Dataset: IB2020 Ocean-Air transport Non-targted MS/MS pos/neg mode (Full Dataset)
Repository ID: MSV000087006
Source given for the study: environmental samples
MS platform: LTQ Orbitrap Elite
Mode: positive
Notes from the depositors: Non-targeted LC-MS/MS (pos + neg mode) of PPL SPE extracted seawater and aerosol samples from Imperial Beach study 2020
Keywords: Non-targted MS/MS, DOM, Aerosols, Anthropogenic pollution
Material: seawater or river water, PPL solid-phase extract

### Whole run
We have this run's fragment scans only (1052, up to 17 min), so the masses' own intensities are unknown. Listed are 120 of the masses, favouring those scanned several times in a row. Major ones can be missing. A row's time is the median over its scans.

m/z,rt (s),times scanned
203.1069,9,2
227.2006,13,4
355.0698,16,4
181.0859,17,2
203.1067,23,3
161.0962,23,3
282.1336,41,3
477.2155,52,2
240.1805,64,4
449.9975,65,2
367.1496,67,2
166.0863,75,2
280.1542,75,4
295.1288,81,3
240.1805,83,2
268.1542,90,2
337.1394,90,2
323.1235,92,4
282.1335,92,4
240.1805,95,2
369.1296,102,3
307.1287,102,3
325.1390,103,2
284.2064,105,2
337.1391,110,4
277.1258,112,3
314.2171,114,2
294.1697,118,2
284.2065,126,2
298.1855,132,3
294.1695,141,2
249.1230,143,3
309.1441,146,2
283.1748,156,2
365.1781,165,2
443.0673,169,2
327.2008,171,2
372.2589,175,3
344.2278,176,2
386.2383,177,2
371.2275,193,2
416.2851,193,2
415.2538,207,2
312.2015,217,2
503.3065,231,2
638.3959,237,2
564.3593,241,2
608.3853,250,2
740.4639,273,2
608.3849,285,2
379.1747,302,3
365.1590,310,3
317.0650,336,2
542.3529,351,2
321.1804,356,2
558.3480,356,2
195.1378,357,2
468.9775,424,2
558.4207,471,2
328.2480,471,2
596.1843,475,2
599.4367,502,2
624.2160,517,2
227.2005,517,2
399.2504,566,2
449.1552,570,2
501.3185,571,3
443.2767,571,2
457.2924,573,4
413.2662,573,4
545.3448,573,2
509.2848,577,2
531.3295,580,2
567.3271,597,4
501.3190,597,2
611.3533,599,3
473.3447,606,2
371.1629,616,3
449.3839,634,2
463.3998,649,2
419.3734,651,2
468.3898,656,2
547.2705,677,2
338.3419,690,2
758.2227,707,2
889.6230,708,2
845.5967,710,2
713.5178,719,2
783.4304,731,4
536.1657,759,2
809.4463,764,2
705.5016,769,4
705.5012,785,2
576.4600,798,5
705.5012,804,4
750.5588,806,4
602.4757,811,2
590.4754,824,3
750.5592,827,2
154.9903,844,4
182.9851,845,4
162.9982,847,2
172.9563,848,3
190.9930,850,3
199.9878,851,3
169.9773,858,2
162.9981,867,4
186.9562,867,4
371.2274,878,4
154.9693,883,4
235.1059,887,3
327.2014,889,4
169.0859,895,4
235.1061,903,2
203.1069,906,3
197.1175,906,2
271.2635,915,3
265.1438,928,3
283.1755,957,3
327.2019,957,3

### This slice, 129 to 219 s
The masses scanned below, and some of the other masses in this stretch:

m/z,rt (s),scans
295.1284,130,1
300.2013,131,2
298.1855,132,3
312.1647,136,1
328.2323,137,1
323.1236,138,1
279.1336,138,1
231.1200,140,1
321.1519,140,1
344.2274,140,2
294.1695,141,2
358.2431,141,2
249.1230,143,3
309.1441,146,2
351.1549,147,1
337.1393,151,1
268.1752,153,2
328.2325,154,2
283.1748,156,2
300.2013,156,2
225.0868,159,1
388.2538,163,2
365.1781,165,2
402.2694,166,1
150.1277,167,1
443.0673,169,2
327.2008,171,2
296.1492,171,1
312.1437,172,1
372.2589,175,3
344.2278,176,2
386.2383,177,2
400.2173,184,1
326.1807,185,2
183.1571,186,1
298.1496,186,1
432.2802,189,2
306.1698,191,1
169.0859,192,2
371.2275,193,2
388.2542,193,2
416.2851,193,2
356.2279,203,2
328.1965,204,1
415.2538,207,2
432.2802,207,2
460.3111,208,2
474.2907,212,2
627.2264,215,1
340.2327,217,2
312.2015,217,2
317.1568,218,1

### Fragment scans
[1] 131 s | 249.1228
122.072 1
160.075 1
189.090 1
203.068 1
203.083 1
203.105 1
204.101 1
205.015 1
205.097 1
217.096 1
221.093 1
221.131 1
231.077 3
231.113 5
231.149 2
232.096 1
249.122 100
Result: The ion is C13H17N2O3+.

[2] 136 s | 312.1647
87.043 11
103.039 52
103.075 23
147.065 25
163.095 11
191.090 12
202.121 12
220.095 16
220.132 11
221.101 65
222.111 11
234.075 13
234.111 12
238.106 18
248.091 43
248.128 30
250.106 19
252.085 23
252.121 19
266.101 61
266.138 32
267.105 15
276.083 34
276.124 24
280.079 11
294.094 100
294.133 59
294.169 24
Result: Tentative composition C12H26NO8+. A better scan would help confirm this.

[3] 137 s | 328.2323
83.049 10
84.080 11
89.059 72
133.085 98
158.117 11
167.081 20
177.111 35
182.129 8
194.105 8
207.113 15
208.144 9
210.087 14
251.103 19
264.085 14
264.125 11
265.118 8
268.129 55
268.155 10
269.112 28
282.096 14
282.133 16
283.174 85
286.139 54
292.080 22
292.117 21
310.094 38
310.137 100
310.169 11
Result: Tentative composition C14H34NO7+. A better scan would help confirm this.

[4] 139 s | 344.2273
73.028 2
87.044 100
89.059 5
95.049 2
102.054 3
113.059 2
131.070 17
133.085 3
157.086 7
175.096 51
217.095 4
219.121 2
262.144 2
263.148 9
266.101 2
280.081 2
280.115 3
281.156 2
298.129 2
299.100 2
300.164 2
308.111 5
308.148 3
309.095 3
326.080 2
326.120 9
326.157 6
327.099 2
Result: [M+NH4]+ of C14H30O8; best candidate, uncertain: heptaethylene glycol, OCCOCCOCCOCCOCCOCCOCCO. Estimated probability 0.66.
Peak formulas, by exact mass:
87.044: C4H7O2+
89.059: C4H9O2+
131.070: C6H11O3+
157.086: C8H13O3+
175.096: C8H15O4+
263.148: C12H23O6+
Ranked candidates for C14H30O8 [M+NH4]+:
heptaethylene glycol, OCCOCCOCCOCCOCCOCCOCCO 0.66
not listed 0.34

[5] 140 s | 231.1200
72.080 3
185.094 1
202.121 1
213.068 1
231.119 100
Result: The ion is C9H20NaO5+. Another ion of the same compound would help confirm this.

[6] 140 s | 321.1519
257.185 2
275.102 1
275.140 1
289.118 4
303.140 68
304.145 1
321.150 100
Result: Neutral losses: H2O to 303.140. Tentative formulas, best first: C18H25O3S+, score 0.81. If right, neutral C18H24O3S, [M+H]+.

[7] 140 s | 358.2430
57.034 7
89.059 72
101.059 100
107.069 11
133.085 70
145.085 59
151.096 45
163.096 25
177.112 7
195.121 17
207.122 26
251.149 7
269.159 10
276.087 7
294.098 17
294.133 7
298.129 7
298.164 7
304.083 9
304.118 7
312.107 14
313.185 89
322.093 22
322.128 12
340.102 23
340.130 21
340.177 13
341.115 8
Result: Ion C15H36NO8+, likely [M+NH4]+ of C15H32O8; structure open. Estimated probability 0.84.
Peak formulas, by exact mass:
57.034: C3H5O+
89.059: C4H9O2+
101.059: C5H9O2+
107.069: C4H11O3+
133.085: C6H13O3+
145.085: C7H13O3+
151.096: C6H15O4+
163.096: C7H15O4+
177.112: C8H17O4+
195.121: C8H19O5+
269.159: C11H25O7+
313.185: C13H29O8+

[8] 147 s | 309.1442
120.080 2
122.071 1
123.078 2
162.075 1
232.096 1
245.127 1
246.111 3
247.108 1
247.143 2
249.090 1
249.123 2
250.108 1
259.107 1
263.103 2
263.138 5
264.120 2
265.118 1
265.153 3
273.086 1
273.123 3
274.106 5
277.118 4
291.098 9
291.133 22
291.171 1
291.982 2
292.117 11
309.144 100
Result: The ion is C15H21N2O5+. Estimated probability 1.00.
Peak formulas, by exact mass:
120.080: C8H10N+
162.075: C6H12NO4+
232.096: C13H14NO3+
245.127: C14H17N2O2+
246.111: C14H16NO3+
247.143: C14H19N2O2+
249.123: C13H17N2O3+
250.108: C13H16NO4+
259.107: C14H15N2O3+
263.103: C13H15N2O4+
263.138: C14H19N2O3+
265.118: C13H17N2O4+
265.153: C14H21N2O3+
273.123: C15H17N2O3+
274.106: C15H16NO4+
277.118: C14H17N2O4+
291.133: C15H19N2O4+
292.117: C15H18NO5+
309.144: precursor

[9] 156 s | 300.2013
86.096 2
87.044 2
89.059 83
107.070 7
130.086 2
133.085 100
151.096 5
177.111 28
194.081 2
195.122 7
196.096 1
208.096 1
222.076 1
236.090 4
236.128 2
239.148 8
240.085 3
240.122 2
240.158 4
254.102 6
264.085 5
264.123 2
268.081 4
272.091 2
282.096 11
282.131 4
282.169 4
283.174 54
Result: Best structure, with high confidence: Hexaethylene glycol, OCCOCCOCCOCCOCCOCCO (C12H26O7, [M+NH4]+). Estimated probability 0.93. Likely class: Organooxygen compounds.
Peak formulas, by exact mass:
89.059: C4H9O2+ (piece *CCOCCO)
107.070: C4H11O3+ (piece *OCCOCCO)
133.085: C6H13O3+ (piece *CCOCCOCCO)
151.096: C6H15O4+ (piece *OCCOCCOCCO)
195.122: C8H19O5+ (piece *OCCOCCOCCOCCO)
239.148: C10H23O6+ (piece *OCCOCCOCCOCCOCCO)
283.174: C12H27O7+
Ranked candidates for C12H26O7 [M+NH4]+:
Hexaethylene glycol, OCCOCCOCCOCCOCCOCCO 0.93
not listed 0.07

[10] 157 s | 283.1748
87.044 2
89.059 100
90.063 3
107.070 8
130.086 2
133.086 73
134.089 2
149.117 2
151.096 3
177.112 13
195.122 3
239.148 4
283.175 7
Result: Elutes with scan 9, and together they fit one molecule, C12H26O7, as [M+NH4]+ there and [M+H]+ here. C12H26O7, seen as [M+H]+. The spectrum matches Hexaethylene glycol, OCCOCCOCCOCCOCCOCCO (MSI level 2). Class: Organic oxygen compounds / Organooxygen compounds.
Peak formulas, by exact mass:
87.044: C4H7O2+
89.059: C4H9O2+ (piece *CCOCCO)
133.086: C6H13O3+ (piece *CCOCCOCCO)
151.096: C6H15O4+ (piece *OCCOCCOCCO)
177.112: C8H17O4+ (piece *CCOCCOCCOCCO)
195.122: C8H19O5+ (piece *OCCOCCOCCOCCO)
239.148: C10H23O6+
283.175: precursor

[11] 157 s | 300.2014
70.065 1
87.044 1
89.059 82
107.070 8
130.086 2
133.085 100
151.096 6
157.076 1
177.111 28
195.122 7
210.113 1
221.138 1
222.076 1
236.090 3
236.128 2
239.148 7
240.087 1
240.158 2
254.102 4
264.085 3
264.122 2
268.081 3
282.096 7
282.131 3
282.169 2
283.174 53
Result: Best structure, with high confidence: Hexaethylene glycol, OCCOCCOCCOCCOCCOCCO (C12H26O7, [M+NH4]+). Estimated probability 0.94. Likely class: Organooxygen compounds.
Peak formulas, by exact mass:
89.059: C4H9O2+ (piece *CCOCCO)
107.070: C4H11O3+ (piece *OCCOCCO)
133.085: C6H13O3+ (piece *CCOCCOCCO)
151.096: C6H15O4+ (piece *OCCOCCOCCO)
195.122: C8H19O5+ (piece *OCCOCCOCCOCCO)
239.148: C10H23O6+ (piece *OCCOCCOCCOCCOCCO)
283.174: C12H27O7+
Ranked candidates for C12H26O7 [M+NH4]+:
Hexaethylene glycol, OCCOCCOCCOCCOCCOCCO 0.94
not listed 0.06

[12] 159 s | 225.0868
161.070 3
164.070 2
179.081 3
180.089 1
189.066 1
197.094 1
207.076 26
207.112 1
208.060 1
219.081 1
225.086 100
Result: Ion C10H13N2O4+, likely [M+H]+ of C10H12N2O4; structure open. Estimated probability 0.89.
Peak formulas, by exact mass:
161.070: C9H9N2O+
164.070: C9H10NO2+
179.081: C9H11N2O2+
207.076: C10H11N2O3+
225.086: precursor

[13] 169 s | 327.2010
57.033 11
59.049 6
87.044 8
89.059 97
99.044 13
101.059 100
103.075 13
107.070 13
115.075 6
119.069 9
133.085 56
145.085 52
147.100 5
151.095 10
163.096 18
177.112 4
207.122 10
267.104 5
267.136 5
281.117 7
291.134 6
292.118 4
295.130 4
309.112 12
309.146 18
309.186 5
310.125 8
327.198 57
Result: The ion is C14H31O8+. Estimated probability 0.99.
Peak formulas, by exact mass:
57.033: C3H5O+
59.049: C3H7O+
87.044: C4H7O2+
89.059: C4H9O2+
99.044: C5H7O2+
101.059: C5H9O2+
103.075: C5H11O2+
107.070: C4H11O3+
115.075: C6H11O2+
119.069: C5H11O3+
133.085: C6H13O3+
145.085: C7H13O3+
147.100: C7H15O3+
151.095: C6H15O4+
163.096: C7H15O4+
177.112: C8H17O4+
207.122: C9H19O5+
327.198: precursor

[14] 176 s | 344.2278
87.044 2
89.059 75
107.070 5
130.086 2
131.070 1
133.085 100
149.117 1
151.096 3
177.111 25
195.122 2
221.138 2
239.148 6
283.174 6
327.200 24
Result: Best structure, with high confidence: heptaethylene glycol, OCCOCCOCCOCCOCCOCCOCCO (C14H30O8, [M+NH4]+). Estimated probability 0.96. Likely class: Organooxygen compounds.
Peak formulas, by exact mass:
89.059: C4H9O2+ (piece *CCOCCO)
107.070: C4H11O3+ (piece *OCCOCCO)
133.085: C6H13O3+ (piece *CCOCCOCCO)
177.111: C8H17O4+ (piece *CCOCCOCCOCCO)
239.148: C10H23O6+ (piece *OCCOCCOCCOCCOCCO)
283.174: C12H27O7+ (piece *OCCOCCOCCOCCOCCOCCO)
327.200: C14H31O8+
Ranked candidates for C14H30O8 [M+NH4]+:
heptaethylene glycol, OCCOCCOCCOCCOCCOCCOCCO 0.96
not listed 0.04

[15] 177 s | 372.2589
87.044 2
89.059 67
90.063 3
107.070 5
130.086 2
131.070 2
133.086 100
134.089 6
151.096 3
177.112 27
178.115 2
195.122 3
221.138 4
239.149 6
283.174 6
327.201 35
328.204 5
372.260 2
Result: Ion C16H38NO8+, likely [M+NH4]+ of C16H34O8; structure open. Estimated probability 0.98. Likely class: Organooxygen compounds.
Peak formulas, by exact mass:
89.059: C4H9O2+
107.070: C4H11O3+
133.086: C6H13O3+
177.112: C8H17O4+
239.149: C10H23O6+
283.174: C12H27O7+
327.201: C14H31O8+
372.260: precursor

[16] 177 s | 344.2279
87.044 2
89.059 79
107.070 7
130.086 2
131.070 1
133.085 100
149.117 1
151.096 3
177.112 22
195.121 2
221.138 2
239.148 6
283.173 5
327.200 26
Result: Best structure, with high confidence: heptaethylene glycol, OCCOCCOCCOCCOCCOCCOCCO (C14H30O8, [M+NH4]+). Estimated probability 0.96. Likely class: Organooxygen compounds.
Peak formulas, by exact mass:
89.059: C4H9O2+ (piece *CCOCCO)
107.070: C4H11O3+ (piece *OCCOCCO)
133.085: C6H13O3+ (piece *CCOCCOCCO)
177.112: C8H17O4+ (piece *CCOCCOCCOCCO)
239.148: C10H23O6+ (piece *OCCOCCOCCOCCOCCO)
283.173: C12H27O7+ (piece *OCCOCCOCCOCCOCCOCCO)
327.200: C14H31O8+
Ranked candidates for C14H30O8 [M+NH4]+:
heptaethylene glycol, OCCOCCOCCOCCOCCOCCOCCO 0.96
not listed 0.04

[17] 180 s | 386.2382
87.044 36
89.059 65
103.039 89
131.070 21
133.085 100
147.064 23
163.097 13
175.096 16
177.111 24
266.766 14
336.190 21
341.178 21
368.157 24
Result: Ion C16H36NO9+, likely [M+NH4]+ of C16H32O9; structure open. Estimated probability 0.96. Likely class: Carboxylic acids and derivatives.
Peak formulas, by exact mass:
87.044: C4H7O2+
89.059: C4H9O2+
103.039: C4H7O3+
131.070: C6H11O3+
133.085: C6H13O3+
147.064: C6H11O4+
163.097: C7H15O4+
175.096: C8H15O4+
177.111: C8H17O4+
341.178: C14H29O9+
Ranked candidates for C16H32O9 [M+NH4]+:
CCOC(=O)COCCOCCOCCOCCOCCOCCO 0.47
COC(=O)CCOCCOCCOCCOCCOCCOCCO 0.04
OCCOCCOCCOC=COCCOCCOCCOCCO (in silico) 0.03
not listed 0.46

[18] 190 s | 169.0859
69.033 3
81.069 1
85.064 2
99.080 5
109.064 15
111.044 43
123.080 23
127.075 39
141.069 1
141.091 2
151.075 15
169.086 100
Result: The ion is C9H13O3+. Estimated probability 1.00.
Peak formulas, by exact mass:
69.033: C4H5O+
85.064: C5H9O+
99.080: C6H11O+
109.064: C7H9O+
111.044: C6H7O2+
123.080: C8H11O+
127.075: C7H11O2+
141.091: C8H13O2+
151.075: C9H11O2+
169.086: precursor

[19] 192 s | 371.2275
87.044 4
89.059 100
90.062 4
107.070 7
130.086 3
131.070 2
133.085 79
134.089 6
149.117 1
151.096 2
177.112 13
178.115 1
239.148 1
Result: The ion is C16H35O9+. Estimated probability 0.99. Likely class: Organooxygen compounds.
Peak formulas, by exact mass:
89.059: C4H9O2+
107.070: C4H11O3+
133.085: C6H13O3+
177.112: C8H17O4+

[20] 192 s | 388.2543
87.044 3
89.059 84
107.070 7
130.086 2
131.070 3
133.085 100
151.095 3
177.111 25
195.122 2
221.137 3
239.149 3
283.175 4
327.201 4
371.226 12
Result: Best structure, with high confidence: Octaethylene glycol, OCCOCCOCCOCCOCCOCCOCCOCCO (C16H34O9, [M+NH4]+). Estimated probability 0.90. Likely class: Organooxygen compounds.
Peak formulas, by exact mass:
89.059: C4H9O2+ (piece *CCOCCO)
107.070: C4H11O3+ (piece *OCCOCCO)
133.085: C6H13O3+ (piece *CCOCCOCCO)
177.111: C8H17O4+ (piece *CCOCCOCCOCCO)
327.201: C14H31O8+ (piece *OCCOCCOCCOCCOCCOCCOCCO)
371.226: C16H35O9+
Ranked candidates for C16H34O9 [M+NH4]+:
Octaethylene glycol, OCCOCCOCCOCCOCCOCCOCCOCCO 0.90
not listed 0.10

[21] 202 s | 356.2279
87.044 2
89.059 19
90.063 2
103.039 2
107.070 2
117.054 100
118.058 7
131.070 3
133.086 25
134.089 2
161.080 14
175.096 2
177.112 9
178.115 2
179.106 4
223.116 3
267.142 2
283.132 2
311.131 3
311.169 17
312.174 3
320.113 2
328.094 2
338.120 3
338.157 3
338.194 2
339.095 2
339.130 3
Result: Ion C15H34NO8+, likely [M+NH4]+ of C15H30O8; structure open. Estimated probability 0.95.
Peak formulas, by exact mass:
89.059: C4H9O2+
117.054: C5H9O3+
133.086: C6H13O3+
161.080: C7H13O4+
177.112: C8H17O4+
179.106: C11H15O2+
311.169: C13H27O8+

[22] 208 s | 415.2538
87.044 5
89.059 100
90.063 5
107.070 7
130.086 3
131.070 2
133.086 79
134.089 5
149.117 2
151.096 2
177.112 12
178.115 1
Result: Level 3: C18H38O10 | [M+H]+ | Nonaethylene glycol or isomer | OCCOCCOCCOCCOCCOCCOCCOCCOCCO. Class: Organic oxygen compounds > Organooxygen compounds.
Peak formulas, by exact mass:
87.044: C4H7O2+
89.059: C4H9O2+
107.070: C4H11O3+
131.070: C6H11O3+
133.086: C6H13O3+
177.112: C8H17O4+

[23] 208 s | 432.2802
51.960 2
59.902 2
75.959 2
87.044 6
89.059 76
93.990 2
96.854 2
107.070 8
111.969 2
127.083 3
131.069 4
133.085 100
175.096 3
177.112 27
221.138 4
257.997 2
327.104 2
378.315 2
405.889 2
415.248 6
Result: Comes out with scan 22, and together they fit one molecule, C18H38O10, as [M+H]+ there and [M+NH4]+ here. [M+NH4]+ of C18H38O10, probably Nonaethylene glycol, OCCOCCOCCOCCOCCOCCOCCOCCOCCO. Estimated probability 0.87. Likely class: Organooxygen compounds.
Peak formulas, by exact mass:
87.044: C4H7O2+
89.059: C4H9O2+ (piece *CCOCCO)
107.070: C4H11O3+ (piece *OCCOCCO)
133.085: C6H13O3+ (piece *CCOCCOCCO)
177.112: C8H17O4+ (piece *CCOCCOCCOCCO)
221.138: C10H21O5+ (piece *CCOCCOCCOCCOCCO)
Ranked candidates for C18H38O10 [M+NH4]+:
Nonaethylene glycol, OCCOCCOCCOCCOCCOCCOCCOCCOCCO 0.87
not listed 0.13

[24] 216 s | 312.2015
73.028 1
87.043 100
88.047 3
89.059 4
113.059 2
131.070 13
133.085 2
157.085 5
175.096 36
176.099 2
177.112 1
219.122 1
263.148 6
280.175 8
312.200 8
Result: Ion C13H30NO7+, likely [M+NH4]+ of C13H26O7; structure open. Estimated probability 0.99. Likely class: Organooxygen compounds.
Peak formulas, by exact mass:
87.043: C4H7O2+
131.070: C6H11O3+
157.085: C8H13O3+
263.148: C12H23O6+
280.175: C12H26NO6+
312.200: precursor
Ranked candidates for C13H26O7 [M+NH4]+:
COCCOCCOCCOCCOCCOC(C)=O 0.18
2-methoxy-1,4,7,10,13,16-hexaoxacyclooctadecane, COC1COCCOCCOCCOCCOCCO1 0.07
COCCOCCOCCOCCOCCOCC=O 0.03
not listed 0.72

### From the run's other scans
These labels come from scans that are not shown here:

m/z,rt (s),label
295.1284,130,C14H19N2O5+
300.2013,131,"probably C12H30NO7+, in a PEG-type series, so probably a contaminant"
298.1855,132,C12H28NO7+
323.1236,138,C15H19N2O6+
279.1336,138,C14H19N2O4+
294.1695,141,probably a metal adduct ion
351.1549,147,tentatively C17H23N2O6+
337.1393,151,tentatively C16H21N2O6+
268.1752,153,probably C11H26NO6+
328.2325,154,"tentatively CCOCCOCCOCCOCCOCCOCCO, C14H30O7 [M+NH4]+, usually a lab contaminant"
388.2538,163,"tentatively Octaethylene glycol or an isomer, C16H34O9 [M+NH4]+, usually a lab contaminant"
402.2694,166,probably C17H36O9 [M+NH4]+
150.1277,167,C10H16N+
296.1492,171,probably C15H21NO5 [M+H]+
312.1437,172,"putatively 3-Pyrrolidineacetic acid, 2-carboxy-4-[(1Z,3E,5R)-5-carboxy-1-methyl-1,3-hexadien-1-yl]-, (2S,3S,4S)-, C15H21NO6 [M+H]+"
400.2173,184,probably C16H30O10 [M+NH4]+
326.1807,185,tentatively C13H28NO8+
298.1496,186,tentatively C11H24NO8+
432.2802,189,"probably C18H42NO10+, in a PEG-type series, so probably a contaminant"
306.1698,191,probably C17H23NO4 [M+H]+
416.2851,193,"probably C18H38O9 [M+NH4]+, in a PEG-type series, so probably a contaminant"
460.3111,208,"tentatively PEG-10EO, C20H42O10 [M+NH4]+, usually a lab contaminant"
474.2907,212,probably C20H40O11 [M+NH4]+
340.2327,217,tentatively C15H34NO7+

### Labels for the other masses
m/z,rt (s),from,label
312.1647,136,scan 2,tentatively C12H26NO8+
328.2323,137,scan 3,"tentatively C14H34NO7+, in a PEG-type series, so probably a contaminant"
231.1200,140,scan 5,probably C9H20NaO5+
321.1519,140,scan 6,unassigned
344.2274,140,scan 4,"tentatively heptaethylene glycol, C14H30O8 [M+NH4]+, usually a lab contaminant"
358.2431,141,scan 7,probably C15H32O8 [M+NH4]+
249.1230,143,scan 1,probably C13H17N2O3+
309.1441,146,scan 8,C15H21N2O5+
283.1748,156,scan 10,"putatively Hexaethylene glycol, C12H26O7 [M+H]+, usually a lab contaminant"
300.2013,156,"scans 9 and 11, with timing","probably [M+NH4]+ of the molecule that gives 283.1748 (putatively Hexaethylene glycol), usually a lab contaminant"
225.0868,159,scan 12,probably C10H12N2O4 [M+H]+
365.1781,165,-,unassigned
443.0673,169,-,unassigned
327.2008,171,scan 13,"C14H31O8+, in a PEG-type series, so probably a contaminant"
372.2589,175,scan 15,"probably C16H34O8 [M+NH4]+, in a PEG-type series, so probably a contaminant"
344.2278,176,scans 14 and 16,"heptaethylene glycol, C14H30O8 [M+NH4]+, usually a lab contaminant"
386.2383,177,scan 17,probably C16H32O9 [M+NH4]+
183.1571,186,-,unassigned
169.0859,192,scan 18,C9H13O3+
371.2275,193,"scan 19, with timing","probably [M+H]+ of the molecule that gives 388.2542 (Octaethylene glycol), usually a lab contaminant"
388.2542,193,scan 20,"Octaethylene glycol, C16H34O9 [M+NH4]+, usually a lab contaminant"
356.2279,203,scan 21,probably C15H30O8 [M+NH4]+
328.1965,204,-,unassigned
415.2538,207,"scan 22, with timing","probably [M+H]+ of the molecule that gives 432.2802 (likely Nonaethylene glycol), usually a lab contaminant"
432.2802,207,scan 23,"likely Nonaethylene glycol, C18H38O10 [M+NH4]+, usually a lab contaminant"
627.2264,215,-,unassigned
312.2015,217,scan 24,probably C13H26O7 [M+NH4]+
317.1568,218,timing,probably [M+Na]+ of the molecule that gives 312.2015 (C13H26O7)

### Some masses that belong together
- At 156 s, 2 masses probably come from one molecule, putatively Hexaethylene glycol (C12H26O7), usually a lab contaminant: 283.1748 [M+H]+ and 300.2013 [M+NH4]+.
- At 193 s, 2 masses probably come from one molecule, Octaethylene glycol (C16H34O9), usually a lab contaminant: 388.2542 [M+NH4]+ and 371.2275 [M+H]+.
- At 207 s, 2 masses probably come from one molecule, likely Nonaethylene glycol (C18H38O10), usually a lab contaminant: 432.2802 [M+NH4]+ and 415.2538 [M+H]+.
- At 217 s, 2 masses probably come from one molecule, C13H26O7: 312.2015 [M+NH4]+ and 317.1568 [M+Na]+.